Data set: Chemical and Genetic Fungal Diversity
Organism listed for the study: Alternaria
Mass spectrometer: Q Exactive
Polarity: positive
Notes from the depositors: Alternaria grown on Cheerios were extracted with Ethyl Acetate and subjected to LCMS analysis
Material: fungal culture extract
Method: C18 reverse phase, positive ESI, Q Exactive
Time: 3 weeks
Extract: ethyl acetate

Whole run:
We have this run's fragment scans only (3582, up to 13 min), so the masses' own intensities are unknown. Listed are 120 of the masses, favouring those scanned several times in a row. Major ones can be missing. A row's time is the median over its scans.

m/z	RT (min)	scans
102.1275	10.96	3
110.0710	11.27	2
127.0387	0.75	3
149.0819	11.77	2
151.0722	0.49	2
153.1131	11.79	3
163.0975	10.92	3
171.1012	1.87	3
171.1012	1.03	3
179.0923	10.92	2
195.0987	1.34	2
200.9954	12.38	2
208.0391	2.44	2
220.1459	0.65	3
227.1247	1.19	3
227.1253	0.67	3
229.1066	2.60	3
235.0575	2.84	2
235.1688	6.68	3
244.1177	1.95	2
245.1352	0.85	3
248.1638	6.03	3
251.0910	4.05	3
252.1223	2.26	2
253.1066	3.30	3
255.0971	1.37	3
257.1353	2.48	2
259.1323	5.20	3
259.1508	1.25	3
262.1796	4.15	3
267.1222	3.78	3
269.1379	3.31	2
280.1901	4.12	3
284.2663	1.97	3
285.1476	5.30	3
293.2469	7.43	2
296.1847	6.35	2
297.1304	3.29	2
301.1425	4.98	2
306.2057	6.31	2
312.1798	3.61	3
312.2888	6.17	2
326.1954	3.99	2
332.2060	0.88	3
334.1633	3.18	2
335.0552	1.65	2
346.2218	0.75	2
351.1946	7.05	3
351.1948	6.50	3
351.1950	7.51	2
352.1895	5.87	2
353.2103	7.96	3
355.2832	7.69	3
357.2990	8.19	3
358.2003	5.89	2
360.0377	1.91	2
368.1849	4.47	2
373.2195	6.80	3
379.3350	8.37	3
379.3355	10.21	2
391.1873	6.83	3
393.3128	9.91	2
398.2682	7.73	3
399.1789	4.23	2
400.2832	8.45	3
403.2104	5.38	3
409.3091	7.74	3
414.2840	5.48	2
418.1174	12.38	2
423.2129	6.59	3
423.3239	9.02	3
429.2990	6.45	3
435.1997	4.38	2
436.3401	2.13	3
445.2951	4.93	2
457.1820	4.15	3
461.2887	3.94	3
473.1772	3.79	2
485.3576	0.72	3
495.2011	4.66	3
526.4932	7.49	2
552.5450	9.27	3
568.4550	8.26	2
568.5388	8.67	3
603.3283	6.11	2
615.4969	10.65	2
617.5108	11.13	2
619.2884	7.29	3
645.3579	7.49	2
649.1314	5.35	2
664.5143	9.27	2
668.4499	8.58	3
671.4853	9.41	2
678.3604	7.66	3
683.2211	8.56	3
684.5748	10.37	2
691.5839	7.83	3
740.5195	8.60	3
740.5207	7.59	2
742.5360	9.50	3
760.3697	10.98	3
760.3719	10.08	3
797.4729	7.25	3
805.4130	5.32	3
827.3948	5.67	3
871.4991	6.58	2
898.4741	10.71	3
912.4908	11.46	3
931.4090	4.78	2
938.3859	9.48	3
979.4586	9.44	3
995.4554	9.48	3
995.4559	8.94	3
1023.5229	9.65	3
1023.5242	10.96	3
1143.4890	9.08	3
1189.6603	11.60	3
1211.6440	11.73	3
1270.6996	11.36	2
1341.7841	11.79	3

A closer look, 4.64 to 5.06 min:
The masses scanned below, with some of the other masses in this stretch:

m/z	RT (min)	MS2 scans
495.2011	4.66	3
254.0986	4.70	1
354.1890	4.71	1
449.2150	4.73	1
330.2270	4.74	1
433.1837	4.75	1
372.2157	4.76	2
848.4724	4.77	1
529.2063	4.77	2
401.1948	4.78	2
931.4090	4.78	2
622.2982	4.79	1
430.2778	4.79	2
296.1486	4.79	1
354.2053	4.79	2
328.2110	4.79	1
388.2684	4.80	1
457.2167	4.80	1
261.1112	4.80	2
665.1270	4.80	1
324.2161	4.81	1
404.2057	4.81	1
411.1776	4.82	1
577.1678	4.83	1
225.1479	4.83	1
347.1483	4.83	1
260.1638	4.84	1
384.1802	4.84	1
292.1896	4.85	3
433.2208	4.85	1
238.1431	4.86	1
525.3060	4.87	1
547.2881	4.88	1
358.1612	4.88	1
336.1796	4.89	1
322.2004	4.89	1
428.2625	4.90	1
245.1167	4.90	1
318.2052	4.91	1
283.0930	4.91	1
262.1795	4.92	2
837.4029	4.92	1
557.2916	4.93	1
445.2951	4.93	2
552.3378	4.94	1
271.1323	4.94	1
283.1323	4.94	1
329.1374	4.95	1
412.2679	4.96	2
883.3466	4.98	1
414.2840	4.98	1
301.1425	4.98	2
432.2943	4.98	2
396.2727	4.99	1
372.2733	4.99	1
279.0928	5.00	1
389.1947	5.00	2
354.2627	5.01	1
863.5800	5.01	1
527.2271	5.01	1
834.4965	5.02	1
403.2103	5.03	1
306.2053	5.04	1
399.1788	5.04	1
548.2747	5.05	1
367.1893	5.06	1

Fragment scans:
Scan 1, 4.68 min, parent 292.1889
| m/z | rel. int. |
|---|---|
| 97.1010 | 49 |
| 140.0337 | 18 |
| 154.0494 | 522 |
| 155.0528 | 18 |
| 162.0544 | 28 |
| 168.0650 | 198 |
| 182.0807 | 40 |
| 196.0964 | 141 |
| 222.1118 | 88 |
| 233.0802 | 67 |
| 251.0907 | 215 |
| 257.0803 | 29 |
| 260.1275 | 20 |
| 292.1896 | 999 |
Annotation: Likely formula C17H25NO3 ([M+H]+, ion C17H26NO3+). (p = 0.95).
Structure candidates, most likely first:
- 0.21 Fusaricide, CCC1Oc2ccn(O)c(=O)c2C2C(C)CC(C)CC12C as [M+H]+
- 0.08 Chromenopyridin A, COn1ccc2c(c1=O)C1C(C)CC(C)CC1(C)C(C)O2 as [M+H]+
- 0.04 COn1ccc(O)c(C2C(C)CC(C)CC(C)(O)C2C)c1=O as [M+H-H2O]+
- 0.67 something else
Peak formulas, by exact mass:
- 292.1896 = precursor
- 222.1118 = C12H16NO3+ (C5H10 lost)
- 196.0964 = C10H14NO3+ (C7H12 lost)
- 182.0807 = C9H12NO3+
- 168.0650 = C8H10NO3+
- 162.0544 = C9H8NO2+
- 154.0494 = C7H8NO3+
- 97.1010 = C7H13+

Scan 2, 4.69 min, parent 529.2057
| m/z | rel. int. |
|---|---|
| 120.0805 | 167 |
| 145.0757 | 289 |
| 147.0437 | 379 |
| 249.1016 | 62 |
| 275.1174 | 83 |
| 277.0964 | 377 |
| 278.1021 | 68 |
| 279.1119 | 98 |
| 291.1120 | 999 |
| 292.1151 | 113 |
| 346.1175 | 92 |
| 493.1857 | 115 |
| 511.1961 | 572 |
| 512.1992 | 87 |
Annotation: Likely formula C29H28N4O6 ([M+H]+, ion C29H29N4O6+). (p = 0.98).
Peak formulas, by exact mass:
- 511.1961 = C29H27N4O5+ (H2O lost)
- 493.1857 = C29H25N4O4+ (2 H2O lost)
- 346.1175 = C20H16N3O3+
- 291.1120 = C18H15N2O2+
- 279.1119 = C17H15N2O2+
- 277.0964 = C17H13N2O2+
- 275.1174 = C18H15N2O+
- 249.1016 = C16H13N2O+
- 147.0437 = C9H7O2+
- 145.0757 = C9H9N2+
- 120.0805 = C8H10N+

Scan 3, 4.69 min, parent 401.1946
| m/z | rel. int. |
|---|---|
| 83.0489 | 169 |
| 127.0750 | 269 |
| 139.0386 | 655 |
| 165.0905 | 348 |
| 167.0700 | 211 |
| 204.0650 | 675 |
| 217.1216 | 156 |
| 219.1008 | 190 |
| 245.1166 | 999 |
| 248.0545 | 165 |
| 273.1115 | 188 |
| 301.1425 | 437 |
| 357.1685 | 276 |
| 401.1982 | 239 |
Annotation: Likely formula C23H28O6 ([M+H]+, ion C23H29O6+). (p = 0.93).
Peak formulas, by exact mass:
- 401.1982 = precursor
- 357.1685 = C21H25O5+ (C2H4O lost)
- 301.1425 = C18H21O4+
- 273.1115 = C16H17O4+
- 245.1166 = C15H17O3+
- 219.1008 = C13H15O3+
- 217.1216 = C14H17O2+
- 167.0700 = C9H11O3+
- 165.0905 = C10H13O2+
- 139.0386 = C7H7O3+
- 127.0750 = C7H11O2+
- 83.0489 = C5H7O+

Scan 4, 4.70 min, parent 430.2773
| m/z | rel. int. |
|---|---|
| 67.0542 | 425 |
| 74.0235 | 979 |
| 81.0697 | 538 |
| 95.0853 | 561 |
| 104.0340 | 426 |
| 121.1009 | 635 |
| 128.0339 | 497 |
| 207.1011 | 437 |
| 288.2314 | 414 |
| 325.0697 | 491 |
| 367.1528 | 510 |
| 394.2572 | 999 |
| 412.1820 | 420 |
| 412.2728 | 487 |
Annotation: Best ion formula, uncertain: C22H40NO7+. This scan alone may not settle the call. (p = 0.53).
Peak formulas, by exact mass:
- 394.2572 = C22H36NO5+ (2 H2O lost)
- 288.2314 = C19H30NO+
- 207.1011 = C12H15O3+
- 128.0339 = C5H6NO3+
- 121.1009 = C9H13+
- 104.0340 = C3H6NO3+
- 95.0853 = C7H11+
- 81.0697 = C6H9+
- 74.0235 = C2H4NO2+
- 67.0542 = C5H7+

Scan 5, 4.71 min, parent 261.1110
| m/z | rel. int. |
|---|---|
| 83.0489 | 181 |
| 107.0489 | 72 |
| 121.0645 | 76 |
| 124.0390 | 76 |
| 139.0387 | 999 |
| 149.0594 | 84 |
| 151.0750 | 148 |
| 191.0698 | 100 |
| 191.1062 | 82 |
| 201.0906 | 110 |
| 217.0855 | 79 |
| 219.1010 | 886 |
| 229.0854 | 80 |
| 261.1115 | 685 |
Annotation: Composition C15H17O4+; not identified further. (p = 1.00).
Peak formulas, by exact mass:
- 261.1115 = precursor
- 229.0854 = C14H13O3+ (CH4O lost)
- 219.1010 = C13H15O3+ (C2H2O lost)
- 217.0855 = C13H13O3+ (C2H4O lost)
- 201.0906 = C13H13O2+ (C2H4O2 lost)
- 191.1062 = C12H15O2+ (C3H2O2 lost)
- 191.0698 = C11H11O3+ (C4H6O lost)
- 151.0750 = C9H11O2+
- 149.0594 = C9H9O2+
- 139.0387 = C7H7O3+
- 121.0645 = C8H9O+
- 107.0489 = C7H7O+
- 83.0489 = C5H7O+

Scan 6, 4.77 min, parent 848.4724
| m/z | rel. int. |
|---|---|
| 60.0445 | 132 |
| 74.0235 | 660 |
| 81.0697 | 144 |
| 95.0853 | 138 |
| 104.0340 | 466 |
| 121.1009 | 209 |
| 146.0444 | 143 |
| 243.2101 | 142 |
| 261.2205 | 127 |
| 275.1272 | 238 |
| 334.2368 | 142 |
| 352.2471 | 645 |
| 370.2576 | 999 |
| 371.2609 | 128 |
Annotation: By mass alone: 121.1009 C9H13+, 104.0340 C3H6NO3+, 95.0853 C7H11+, 81.0697 C6H9+, 74.0235 C2H4NO2+, 60.0445 C2H6NO+.

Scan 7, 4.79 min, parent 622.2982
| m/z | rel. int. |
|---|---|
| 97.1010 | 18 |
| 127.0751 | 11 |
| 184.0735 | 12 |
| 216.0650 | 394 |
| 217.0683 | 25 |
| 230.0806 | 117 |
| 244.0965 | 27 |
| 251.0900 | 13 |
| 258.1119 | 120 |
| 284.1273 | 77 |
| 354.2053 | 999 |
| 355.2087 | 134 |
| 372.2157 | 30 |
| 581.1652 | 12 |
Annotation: Tentative formulas, best first: C33H45NNaO9+, score 0.20.

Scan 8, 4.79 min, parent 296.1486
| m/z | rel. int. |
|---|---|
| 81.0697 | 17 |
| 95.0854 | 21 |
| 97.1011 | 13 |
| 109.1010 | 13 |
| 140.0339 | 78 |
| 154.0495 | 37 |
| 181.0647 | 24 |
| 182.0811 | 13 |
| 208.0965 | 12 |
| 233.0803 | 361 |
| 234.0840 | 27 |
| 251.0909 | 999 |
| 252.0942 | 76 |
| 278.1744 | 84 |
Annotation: Likely formula C15H18O5 ([M+NH4]+, ion C15H22NO5+). (p = 0.78).
Peak formulas, by exact mass:
- 251.0909 = C13H15O5+ (C2H7N lost)
- 233.0803 = C13H13O4+

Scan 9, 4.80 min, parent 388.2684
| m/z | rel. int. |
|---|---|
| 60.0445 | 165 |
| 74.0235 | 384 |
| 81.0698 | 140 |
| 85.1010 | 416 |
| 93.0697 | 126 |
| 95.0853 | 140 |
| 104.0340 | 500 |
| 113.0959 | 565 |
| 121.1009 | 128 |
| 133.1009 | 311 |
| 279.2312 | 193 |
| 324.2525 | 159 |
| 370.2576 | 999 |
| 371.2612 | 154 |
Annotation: Likely formula C20H37NO6 ([M+H]+, ion C20H38NO6+). (p = 0.95).
Structure candidates for C20H37NO6 [M+H]+, most likely first:
- 0.19 CCCCCCC(=O)CCCCCCC=CC(O)C(O)C(O)C(N)C(=O)O (in silico)
- 0.81 something else
Peak formulas, by exact mass:
- 370.2576 = C20H36NO5+ (H2O lost)
- 324.2525 = C19H34NO3+ (CH2O2 + H2O lost)
- 279.2312 = C18H31O2+
- 133.1009 = C10H13+
- 121.1009 = C9H13+
- 113.0959 = C7H13O+
- 104.0340 = C3H6NO3+
- 95.0853 = C7H11+
- 93.0697 = C7H9+
- 85.1010 = C6H13+
- 81.0698 = C6H9+
- 74.0235 = C2H4NO2+
- 60.0445 = C2H6NO+

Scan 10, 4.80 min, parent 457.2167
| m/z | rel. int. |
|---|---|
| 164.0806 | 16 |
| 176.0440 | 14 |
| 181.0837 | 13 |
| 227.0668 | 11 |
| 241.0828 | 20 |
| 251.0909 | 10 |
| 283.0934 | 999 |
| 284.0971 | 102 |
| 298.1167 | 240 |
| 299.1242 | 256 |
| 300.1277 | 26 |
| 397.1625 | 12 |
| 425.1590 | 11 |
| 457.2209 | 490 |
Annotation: Likely formula C24H34O7 ([M+Na]+, ion C24H34NaO7+). (p = 0.96).
Peak formulas, by exact mass:
- 457.2209 = precursor
- 299.1242 = C16H20NaO4+
- 298.1167 = C16H19NaO4+•
- 283.0934 = C15H16NaO4+

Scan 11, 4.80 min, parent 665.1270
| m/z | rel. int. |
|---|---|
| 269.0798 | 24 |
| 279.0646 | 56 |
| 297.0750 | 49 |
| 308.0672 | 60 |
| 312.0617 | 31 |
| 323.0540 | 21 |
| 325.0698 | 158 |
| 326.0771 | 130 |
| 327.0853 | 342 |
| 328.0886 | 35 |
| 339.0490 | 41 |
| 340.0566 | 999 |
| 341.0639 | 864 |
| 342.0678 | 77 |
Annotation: Tentative formulas, best first: C36H25O13+, score 0.42.

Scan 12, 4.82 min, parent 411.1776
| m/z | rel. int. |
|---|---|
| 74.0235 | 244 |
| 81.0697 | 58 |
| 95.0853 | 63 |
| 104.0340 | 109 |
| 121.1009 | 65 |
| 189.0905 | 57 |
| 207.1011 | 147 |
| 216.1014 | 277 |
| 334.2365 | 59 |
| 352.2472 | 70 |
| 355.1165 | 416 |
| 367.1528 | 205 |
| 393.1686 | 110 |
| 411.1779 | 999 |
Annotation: Losses from the precursor: C4H8 to 355.1165. By mass alone: 121.1009 C9H13+, 104.0340 C3H6NO3+, 95.0853 C7H11+, 81.0697 C6H9+, 74.0235 C2H4NO2+.

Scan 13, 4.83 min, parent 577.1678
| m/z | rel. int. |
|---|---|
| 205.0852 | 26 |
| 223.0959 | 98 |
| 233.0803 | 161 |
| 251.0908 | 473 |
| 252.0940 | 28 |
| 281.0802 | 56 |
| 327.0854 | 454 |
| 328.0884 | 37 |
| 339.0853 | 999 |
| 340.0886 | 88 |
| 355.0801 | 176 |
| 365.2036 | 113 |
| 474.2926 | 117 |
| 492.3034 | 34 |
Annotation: Best ion formula, uncertain: C31H29O11+. (p = 0.51).
Peak formulas, by exact mass:
- 355.0801 = C19H15O7+
- 339.0853 = C19H15O6+
- 327.0854 = C18H15O6+
- 281.0802 = C17H13O4+
- 251.0908 = C13H15O5+
- 233.0803 = C13H13O4+
- 223.0959 = C12H15O4+

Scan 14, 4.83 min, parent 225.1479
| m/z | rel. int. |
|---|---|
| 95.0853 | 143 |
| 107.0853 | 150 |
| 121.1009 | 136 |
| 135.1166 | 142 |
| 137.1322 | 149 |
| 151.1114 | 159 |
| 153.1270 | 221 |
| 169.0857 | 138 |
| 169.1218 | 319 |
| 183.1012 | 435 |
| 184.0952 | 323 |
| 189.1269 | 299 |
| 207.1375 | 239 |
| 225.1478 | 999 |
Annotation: Likely formula C13H20O3 ([M+H]+, ion C13H21O3+). (p = 0.86).
Peak formulas, by exact mass:
- 225.1478 = precursor
- 207.1375 = C13H19O2+ (H2O lost)
- 189.1269 = C13H17O+ (2 H2O lost)
- 183.1012 = C10H15O3+ (C3H6 lost)
- 169.1218 = C10H17O2+ (C3H4O lost)
- 169.0857 = C9H13O3+ (C4H8 lost)
- 153.1270 = C10H17O+ (C3H4O2 lost)
- 151.1114 = C10H15O+ (C3H6O2 lost)
- 137.1322 = C10H17+ (C3H4O3 lost)
- 135.1166 = C10H15+ (C3H6O3 lost)
- 121.1009 = C9H13+
- 107.0853 = C8H11+
- 95.0853 = C7H11+

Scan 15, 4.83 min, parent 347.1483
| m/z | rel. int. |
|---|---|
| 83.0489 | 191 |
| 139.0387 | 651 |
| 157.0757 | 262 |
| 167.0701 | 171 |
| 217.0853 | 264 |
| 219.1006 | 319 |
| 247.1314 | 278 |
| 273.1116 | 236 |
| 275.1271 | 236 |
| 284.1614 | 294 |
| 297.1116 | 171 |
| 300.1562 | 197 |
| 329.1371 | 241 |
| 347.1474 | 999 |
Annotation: Best ion formula, uncertain: C19H23O6+. (p = 0.83).
Peak formulas, by exact mass:
- 347.1474 = precursor
- 329.1371 = C19H21O5+ (H2O lost)
- 297.1116 = C18H17O4+
- 275.1271 = C16H19O4+ (C3H4O2 lost)
- 273.1116 = C16H17O4+ (C3H6O2 lost)
- 247.1314 = C15H19O3+
- 219.1006 = C13H15O3+
- 217.0853 = C13H13O3+
- 167.0701 = C9H11O3+
- 139.0387 = C7H7O3+
- 83.0489 = C5H7O+

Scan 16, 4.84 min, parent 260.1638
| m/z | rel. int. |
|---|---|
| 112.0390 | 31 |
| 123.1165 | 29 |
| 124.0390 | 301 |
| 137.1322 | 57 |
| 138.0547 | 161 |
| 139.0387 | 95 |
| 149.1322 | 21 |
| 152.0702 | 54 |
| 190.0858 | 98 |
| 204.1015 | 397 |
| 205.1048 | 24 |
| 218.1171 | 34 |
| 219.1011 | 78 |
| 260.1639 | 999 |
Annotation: Likely formula C16H21NO2 ([M+H]+, ion C16H22NO2+). (p = 0.90).
Peak formulas, by exact mass:
- 260.1639 = precursor
- 218.1171 = C13H16NO2+ (C3H6 lost)
- 204.1015 = C12H14NO2+ (C4H8 lost)
- 190.0858 = C11H12NO2+ (C5H10 lost)
- 152.0702 = C8H10NO2+
- 149.1322 = C11H17+
- 138.0547 = C7H8NO2+
- 137.1322 = C10H17+
- 124.0390 = C6H6NO2+
- 123.1165 = C9H15+
- 112.0390 = C5H6NO2+

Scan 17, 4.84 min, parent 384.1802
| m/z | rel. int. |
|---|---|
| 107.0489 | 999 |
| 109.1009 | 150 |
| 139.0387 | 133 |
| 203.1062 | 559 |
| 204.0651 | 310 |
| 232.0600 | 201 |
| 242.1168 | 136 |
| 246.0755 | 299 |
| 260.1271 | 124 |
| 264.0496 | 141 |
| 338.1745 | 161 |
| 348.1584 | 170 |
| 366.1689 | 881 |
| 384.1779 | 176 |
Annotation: Composition C22H26NO5+; not identified further. (p = 0.98).
Peak formulas, by exact mass:
- 384.1779 = precursor
- 366.1689 = C22H24NO4+ (H2O lost)
- 348.1584 = C22H22NO3+ (2 H2O lost)
- 338.1745 = C21H24NO3+ (CH2O2 lost)
- 260.1271 = C15H18NO3+
- 246.0755 = C13H12NO4+
- 242.1168 = C15H16NO2+
- 232.0600 = C12H10NO4+
- 204.0651 = C11H10NO3+
- 203.1062 = C13H15O2+
- 139.0387 = C7H7O3+
- 109.1009 = C8H13+
- 107.0489 = C7H7O+

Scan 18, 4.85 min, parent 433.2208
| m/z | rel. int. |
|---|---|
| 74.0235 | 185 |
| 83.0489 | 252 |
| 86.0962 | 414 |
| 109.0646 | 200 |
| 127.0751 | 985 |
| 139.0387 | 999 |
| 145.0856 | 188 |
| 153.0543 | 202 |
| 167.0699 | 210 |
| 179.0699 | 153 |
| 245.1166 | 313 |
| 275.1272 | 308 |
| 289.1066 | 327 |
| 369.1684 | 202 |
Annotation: By mass alone: 153.0543 C8H9O3+, 145.0856 C7H13O3+, 139.0387 C7H7O3+, 127.0751 C7H11O2+, 109.0646 C7H9O+, 86.0962 C5H12N+, 83.0489 C5H7O+, 74.0235 C2H4NO2+.

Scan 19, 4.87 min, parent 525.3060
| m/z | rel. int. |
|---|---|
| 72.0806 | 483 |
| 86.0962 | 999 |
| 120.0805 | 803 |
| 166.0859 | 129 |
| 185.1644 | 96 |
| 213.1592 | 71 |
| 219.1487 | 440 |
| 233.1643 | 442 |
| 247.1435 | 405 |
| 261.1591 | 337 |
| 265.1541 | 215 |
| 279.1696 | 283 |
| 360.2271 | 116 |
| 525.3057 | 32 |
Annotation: Likely formula C29H40N4O5 ([M+H]+, ion C29H41N4O5+). (p = 1.00).
Peak formulas, by exact mass:
- 525.3057 = precursor
- 360.2271 = C20H30N3O3+
- 279.1696 = C15H23N2O3+
- 265.1541 = C14H21N2O3+
- 261.1591 = C15H21N2O2+
- 247.1435 = C14H19N2O2+
- 233.1643 = C14H21N2O+
- 219.1487 = C13H19N2O+
- 213.1592 = C11H21N2O2+
- 185.1644 = C10H21N2O+
- 166.0859 = C9H12NO2+
- 120.0805 = C8H10N+
- 86.0962 = C5H12N+
- 72.0806 = C4H10N+

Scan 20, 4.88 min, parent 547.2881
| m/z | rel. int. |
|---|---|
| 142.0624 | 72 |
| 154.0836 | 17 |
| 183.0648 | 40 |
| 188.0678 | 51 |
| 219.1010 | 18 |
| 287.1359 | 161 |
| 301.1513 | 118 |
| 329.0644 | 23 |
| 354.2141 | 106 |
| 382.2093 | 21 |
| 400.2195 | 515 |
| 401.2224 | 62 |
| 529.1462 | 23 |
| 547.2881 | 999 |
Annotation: Elutes with scan 19, and together they fit one molecule, C29H40N4O5, as [M+H]+ there and [M+Na]+ here. The ion is then C29H40N4NaO5+.
Peak formulas, by exact mass:
- 547.2881 = precursor
- 400.2195 = C20H31N3NaO4+
- 382.2093 = C20H29N3NaO3+
- 354.2141 = C19H29N3NaO2+
- 301.1513 = C15H22N2NaO3+
- 287.1359 = C14H20N2NaO3+
- 188.0678 = C9H11NNaO2+
- 183.0648 = C9H11O4+
- 142.0624 = C8H9NNa+

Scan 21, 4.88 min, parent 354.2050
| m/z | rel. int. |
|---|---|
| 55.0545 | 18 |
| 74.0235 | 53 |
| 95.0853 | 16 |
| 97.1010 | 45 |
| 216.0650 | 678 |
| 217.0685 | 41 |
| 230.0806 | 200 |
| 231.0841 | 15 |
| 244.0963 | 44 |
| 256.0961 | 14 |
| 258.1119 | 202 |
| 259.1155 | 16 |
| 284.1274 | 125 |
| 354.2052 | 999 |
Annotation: [M+H]+ of C22H27NO3; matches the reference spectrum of CC1CC(C)C2c3c(c(-c4ccc(O)cc4)c[nH]c3=O)OC(C)C2(C)C1.
Peak formulas, by exact mass:
- 354.2052 = precursor
- 284.1274 = C17H18NO3+ (C5H10 lost)
- 258.1119 = C15H16NO3+ (C7H12 lost)
- 244.0963 = C14H14NO3+
- 230.0806 = C13H12NO3+
- 216.0650 = C12H10NO3+

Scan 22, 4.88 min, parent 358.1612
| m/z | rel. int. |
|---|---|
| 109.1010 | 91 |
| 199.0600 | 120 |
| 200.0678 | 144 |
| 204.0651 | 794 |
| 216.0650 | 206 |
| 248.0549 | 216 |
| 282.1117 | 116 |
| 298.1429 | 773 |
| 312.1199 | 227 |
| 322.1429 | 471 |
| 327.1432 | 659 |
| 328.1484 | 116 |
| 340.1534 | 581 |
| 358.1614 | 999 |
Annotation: Likely formula C18H25NO5 ([M+Na]+, ion C18H25NNaO5+). This ion alone may not settle the call. (p = 0.81).
Peak formulas, by exact mass:
- 358.1614 = precursor
- 327.1432 = C17H22NNaO4+•
- 312.1199 = C16H19NNaO4+ (C2H6O lost)
- 298.1429 = C18H20NO3+
- 216.0650 = C12H10NO3+
- 204.0651 = C11H10NO3+
- 200.0678 = C10H11NNaO2+
- 199.0600 = C9H11O5+
- 109.1010 = C8H13+

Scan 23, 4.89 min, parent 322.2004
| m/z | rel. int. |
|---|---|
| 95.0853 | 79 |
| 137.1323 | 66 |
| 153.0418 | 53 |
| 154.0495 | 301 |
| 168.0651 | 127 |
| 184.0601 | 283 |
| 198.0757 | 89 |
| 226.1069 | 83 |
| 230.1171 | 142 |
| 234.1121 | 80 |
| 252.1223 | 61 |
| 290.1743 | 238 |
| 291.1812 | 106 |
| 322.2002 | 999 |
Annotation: Likely formula C18H27NO4 ([M+H]+, ion C18H28NO4+). (p = 0.91).
Structure candidates for C18H27NO4 [M+H]+, most likely first:
- 0.27 CCC1Oc2ccn(OC)c(=O)c2C2C(C)CC(C)C(O)C12C
- 0.07 CCC1Oc2c(O)cn(OC)c(=O)c2C2C(C)CC(C)CC12C (in silico)
- 0.66 something else
Peak formulas, by exact mass:
- 322.2002 = precursor
- 291.1812 = C17H25NO3+•
- 290.1743 = C17H24NO3+ (CH4O lost)
- 252.1223 = C13H18NO4+ (C5H10 lost)
- 234.1121 = C13H16NO3+ (C5H12O lost)
- 226.1069 = C11H16NO4+ (C7H12 lost)
- 198.0757 = C9H12NO4+
- 184.0601 = C8H10NO4+
- 168.0651 = C8H10NO3+
- 154.0495 = C7H8NO3+
- 153.0418 = C7H7NO3+•
- 137.1323 = C10H17+
- 95.0853 = C7H11+

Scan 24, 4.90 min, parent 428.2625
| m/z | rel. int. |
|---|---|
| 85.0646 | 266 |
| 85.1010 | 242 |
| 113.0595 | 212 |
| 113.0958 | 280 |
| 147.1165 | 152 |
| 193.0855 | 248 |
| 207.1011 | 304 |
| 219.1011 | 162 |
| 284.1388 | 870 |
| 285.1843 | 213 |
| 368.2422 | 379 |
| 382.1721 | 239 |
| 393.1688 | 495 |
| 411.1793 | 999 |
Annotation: Best ion formula, uncertain: C22H38NO7+. This ion alone may not settle the call.

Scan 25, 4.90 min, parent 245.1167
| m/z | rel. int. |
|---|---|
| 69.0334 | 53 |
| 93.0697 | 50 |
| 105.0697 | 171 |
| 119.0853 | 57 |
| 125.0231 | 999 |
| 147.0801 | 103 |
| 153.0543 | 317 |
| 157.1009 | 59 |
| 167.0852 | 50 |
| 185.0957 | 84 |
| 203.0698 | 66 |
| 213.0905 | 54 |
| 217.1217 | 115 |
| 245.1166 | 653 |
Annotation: Composition C15H17O3+; not identified further. (p = 1.00).
Peak formulas, by exact mass:
- 245.1166 = precursor
- 217.1217 = C14H17O2+ (CO lost)
- 213.0905 = C14H13O2+ (CH4O lost)
- 203.0698 = C12H11O3+ (C3H6 lost)
- 185.0957 = C13H13O+ (C2H4O2 lost)
- 167.0852 = C13H11+ (C2H6O3 lost)
- 157.1009 = C12H13+ (C3H4O3 lost)
- 153.0543 = C8H9O3+ (C7H8 lost)
- 147.0801 = C10H11O+ (C5H6O2 lost)
- 125.0231 = C6H5O3+
- 119.0853 = C9H11+
- 105.0697 = C8H9+
- 93.0697 = C7H9+
- 69.0334 = C4H5O+

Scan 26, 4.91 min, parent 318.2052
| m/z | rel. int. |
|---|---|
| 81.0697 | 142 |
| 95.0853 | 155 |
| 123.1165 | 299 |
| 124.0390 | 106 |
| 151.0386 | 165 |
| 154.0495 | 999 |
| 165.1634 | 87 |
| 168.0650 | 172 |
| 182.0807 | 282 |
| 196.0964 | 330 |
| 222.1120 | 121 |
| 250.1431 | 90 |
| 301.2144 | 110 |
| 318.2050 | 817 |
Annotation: Composition C19H28NO3+; not identified further. (p = 1.00).
Peak formulas, by exact mass:
- 318.2050 = precursor
- 250.1431 = C14H20NO3+ (C5H8 lost)
- 222.1120 = C12H16NO3+ (C7H12 lost)
- 196.0964 = C10H14NO3+
- 182.0807 = C9H12NO3+
- 168.0650 = C8H10NO3+
- 165.1634 = C12H21+
- 154.0495 = C7H8NO3+
- 151.0386 = C8H7O3+
- 124.0390 = C6H6NO2+
- 123.1165 = C9H15+
- 95.0853 = C7H11+
- 81.0697 = C6H9+

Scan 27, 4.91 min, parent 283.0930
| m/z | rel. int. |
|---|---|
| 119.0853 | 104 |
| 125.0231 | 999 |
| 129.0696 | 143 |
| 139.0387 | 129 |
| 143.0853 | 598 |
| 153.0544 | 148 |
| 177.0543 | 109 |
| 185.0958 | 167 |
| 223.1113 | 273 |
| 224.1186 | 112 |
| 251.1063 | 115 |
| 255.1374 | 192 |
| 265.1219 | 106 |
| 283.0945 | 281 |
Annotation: Tentatively Citreopyrone D, COc1cc(=O)oc(C=CC=CC=CC(C)=O)c1C or a related isomer (C15H16O4, [M+Na]+). This ion alone may not settle the call. (p = 0.51).
Peak formulas, by exact mass:
- 283.0945 = precursor
- 185.0958 = C13H13O+ (C2H3NaO3 lost)
- 177.0543 = C10H9O3+
- 153.0544 = C8H9O3+
- 143.0853 = C11H11+
- 139.0387 = C7H7O3+
- 129.0696 = C10H9+
- 125.0231 = C6H5O3+
- 119.0853 = C9H11+

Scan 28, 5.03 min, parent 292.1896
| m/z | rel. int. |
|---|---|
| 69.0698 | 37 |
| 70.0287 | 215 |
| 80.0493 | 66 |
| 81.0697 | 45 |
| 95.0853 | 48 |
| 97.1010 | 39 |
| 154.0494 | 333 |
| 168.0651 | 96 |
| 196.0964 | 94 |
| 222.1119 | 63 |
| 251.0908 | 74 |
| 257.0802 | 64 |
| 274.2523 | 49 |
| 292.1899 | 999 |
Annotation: Best ion formula, uncertain: C17H26NO3+. (p = 0.86).
Peak formulas, by exact mass:
- 292.1899 = precursor
- 222.1119 = C12H16NO3+ (C5H10 lost)
- 196.0964 = C10H14NO3+ (C7H12 lost)
- 168.0651 = C8H10NO3+
- 154.0494 = C7H8NO3+
- 97.1010 = C7H13+
- 95.0853 = C7H11+
- 81.0697 = C6H9+
- 80.0493 = C5H6N+
- 70.0287 = C3H4NO+
- 69.0698 = C5H9+

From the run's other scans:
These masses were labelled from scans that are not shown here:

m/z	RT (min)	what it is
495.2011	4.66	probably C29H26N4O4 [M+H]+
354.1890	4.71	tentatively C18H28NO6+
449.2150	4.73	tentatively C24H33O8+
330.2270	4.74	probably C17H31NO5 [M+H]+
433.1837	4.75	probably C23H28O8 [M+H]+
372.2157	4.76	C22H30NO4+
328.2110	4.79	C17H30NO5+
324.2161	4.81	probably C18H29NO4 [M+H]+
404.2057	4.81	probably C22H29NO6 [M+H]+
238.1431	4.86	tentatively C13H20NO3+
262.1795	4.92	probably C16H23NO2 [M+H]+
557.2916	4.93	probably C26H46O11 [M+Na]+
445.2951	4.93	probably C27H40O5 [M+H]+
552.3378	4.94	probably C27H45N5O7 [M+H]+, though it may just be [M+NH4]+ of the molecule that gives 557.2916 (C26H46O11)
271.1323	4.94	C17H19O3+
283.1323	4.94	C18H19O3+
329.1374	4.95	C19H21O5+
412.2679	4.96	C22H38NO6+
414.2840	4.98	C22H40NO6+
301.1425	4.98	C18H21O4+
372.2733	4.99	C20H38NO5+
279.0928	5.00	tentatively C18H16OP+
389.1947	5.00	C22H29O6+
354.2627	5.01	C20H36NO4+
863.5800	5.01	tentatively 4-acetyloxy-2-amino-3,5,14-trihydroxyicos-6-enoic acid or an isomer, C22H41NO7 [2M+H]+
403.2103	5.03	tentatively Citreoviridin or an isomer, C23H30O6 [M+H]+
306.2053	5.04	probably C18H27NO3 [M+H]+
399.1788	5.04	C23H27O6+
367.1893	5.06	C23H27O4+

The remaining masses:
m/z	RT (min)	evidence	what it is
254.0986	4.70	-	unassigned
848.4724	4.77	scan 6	unassigned
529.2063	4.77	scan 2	probably C29H28N4O6 [M+H]+
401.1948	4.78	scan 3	probably C23H28O6 [M+H]+
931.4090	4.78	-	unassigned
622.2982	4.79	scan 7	unassigned
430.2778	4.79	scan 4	tentatively C22H40NO7+
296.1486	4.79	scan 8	probably C15H18O5 [M+NH4]+
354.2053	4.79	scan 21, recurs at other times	putatively CC1CC(C)C2c3c(c(-c4ccc(O)cc4)c[nH]c3=O)OC(C)C2(C)C1, C22H27NO3 [M+H]+ (perhaps background, or a peak's tail)
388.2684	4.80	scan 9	probably C20H37NO6 [M+H]+
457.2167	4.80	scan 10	probably C24H34O7 [M+Na]+
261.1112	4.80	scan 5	C15H17O4+
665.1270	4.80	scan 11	unassigned
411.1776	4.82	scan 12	unassigned
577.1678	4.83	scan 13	tentatively C31H29O11+
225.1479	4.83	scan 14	probably C13H20O3 [M+H]+
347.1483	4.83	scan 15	tentatively C19H23O6+
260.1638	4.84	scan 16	probably C16H21NO2 [M+H]+
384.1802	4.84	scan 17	C22H26NO5+
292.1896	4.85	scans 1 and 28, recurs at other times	probably C17H25NO3 [M+H]+ (perhaps background, or a peak's tail)
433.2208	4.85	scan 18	unassigned
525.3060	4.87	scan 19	probably C29H40N4O5 [M+H]+
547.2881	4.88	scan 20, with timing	probably [M+Na]+ of the molecule that gives 525.3060 (C29H40N4O5)
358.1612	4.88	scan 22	probably C18H25NO5 [M+Na]+
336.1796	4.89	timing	probably [M+H]+ of the molecule that gives 358.1612 (C18H25NO5)
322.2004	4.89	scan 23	probably C18H27NO4 [M+H]+
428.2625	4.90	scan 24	tentatively C22H38NO7+
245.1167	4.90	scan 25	C15H17O3+
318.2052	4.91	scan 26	C19H28NO3+
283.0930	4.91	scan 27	tentatively Citreopyrone D or an isomer, C15H16O4 [M+Na]+
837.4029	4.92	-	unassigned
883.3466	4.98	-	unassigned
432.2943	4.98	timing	probably [M+H]+ of the molecule that gives 863.5800 (C22H41NO7)
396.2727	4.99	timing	probably [M+H-2H2O]+ of the molecule that gives 863.5800 (C22H41NO7)
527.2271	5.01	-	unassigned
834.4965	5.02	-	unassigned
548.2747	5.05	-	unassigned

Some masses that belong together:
- At 4.87 min, 2 masses probably come from one molecule, C29H40N4O5: 525.3060 [M+H]+ and 547.2881 [M+Na]+.
- At 4.88 min, 2 masses probably come from one molecule, C18H25NO5: 358.1612 [M+Na]+ and 336.1796 [M+H]+.
- At 5.01 min, 3 masses probably come from one molecule, tentatively 4-acetyloxy-2-amino-3,5,14-trihydroxyicos-6-enoic acid or an isomer (C22H41NO7): 863.5800 [2M+H]+, 432.2943 [M+H]+ and 396.2727 [M+H-2H2O]+.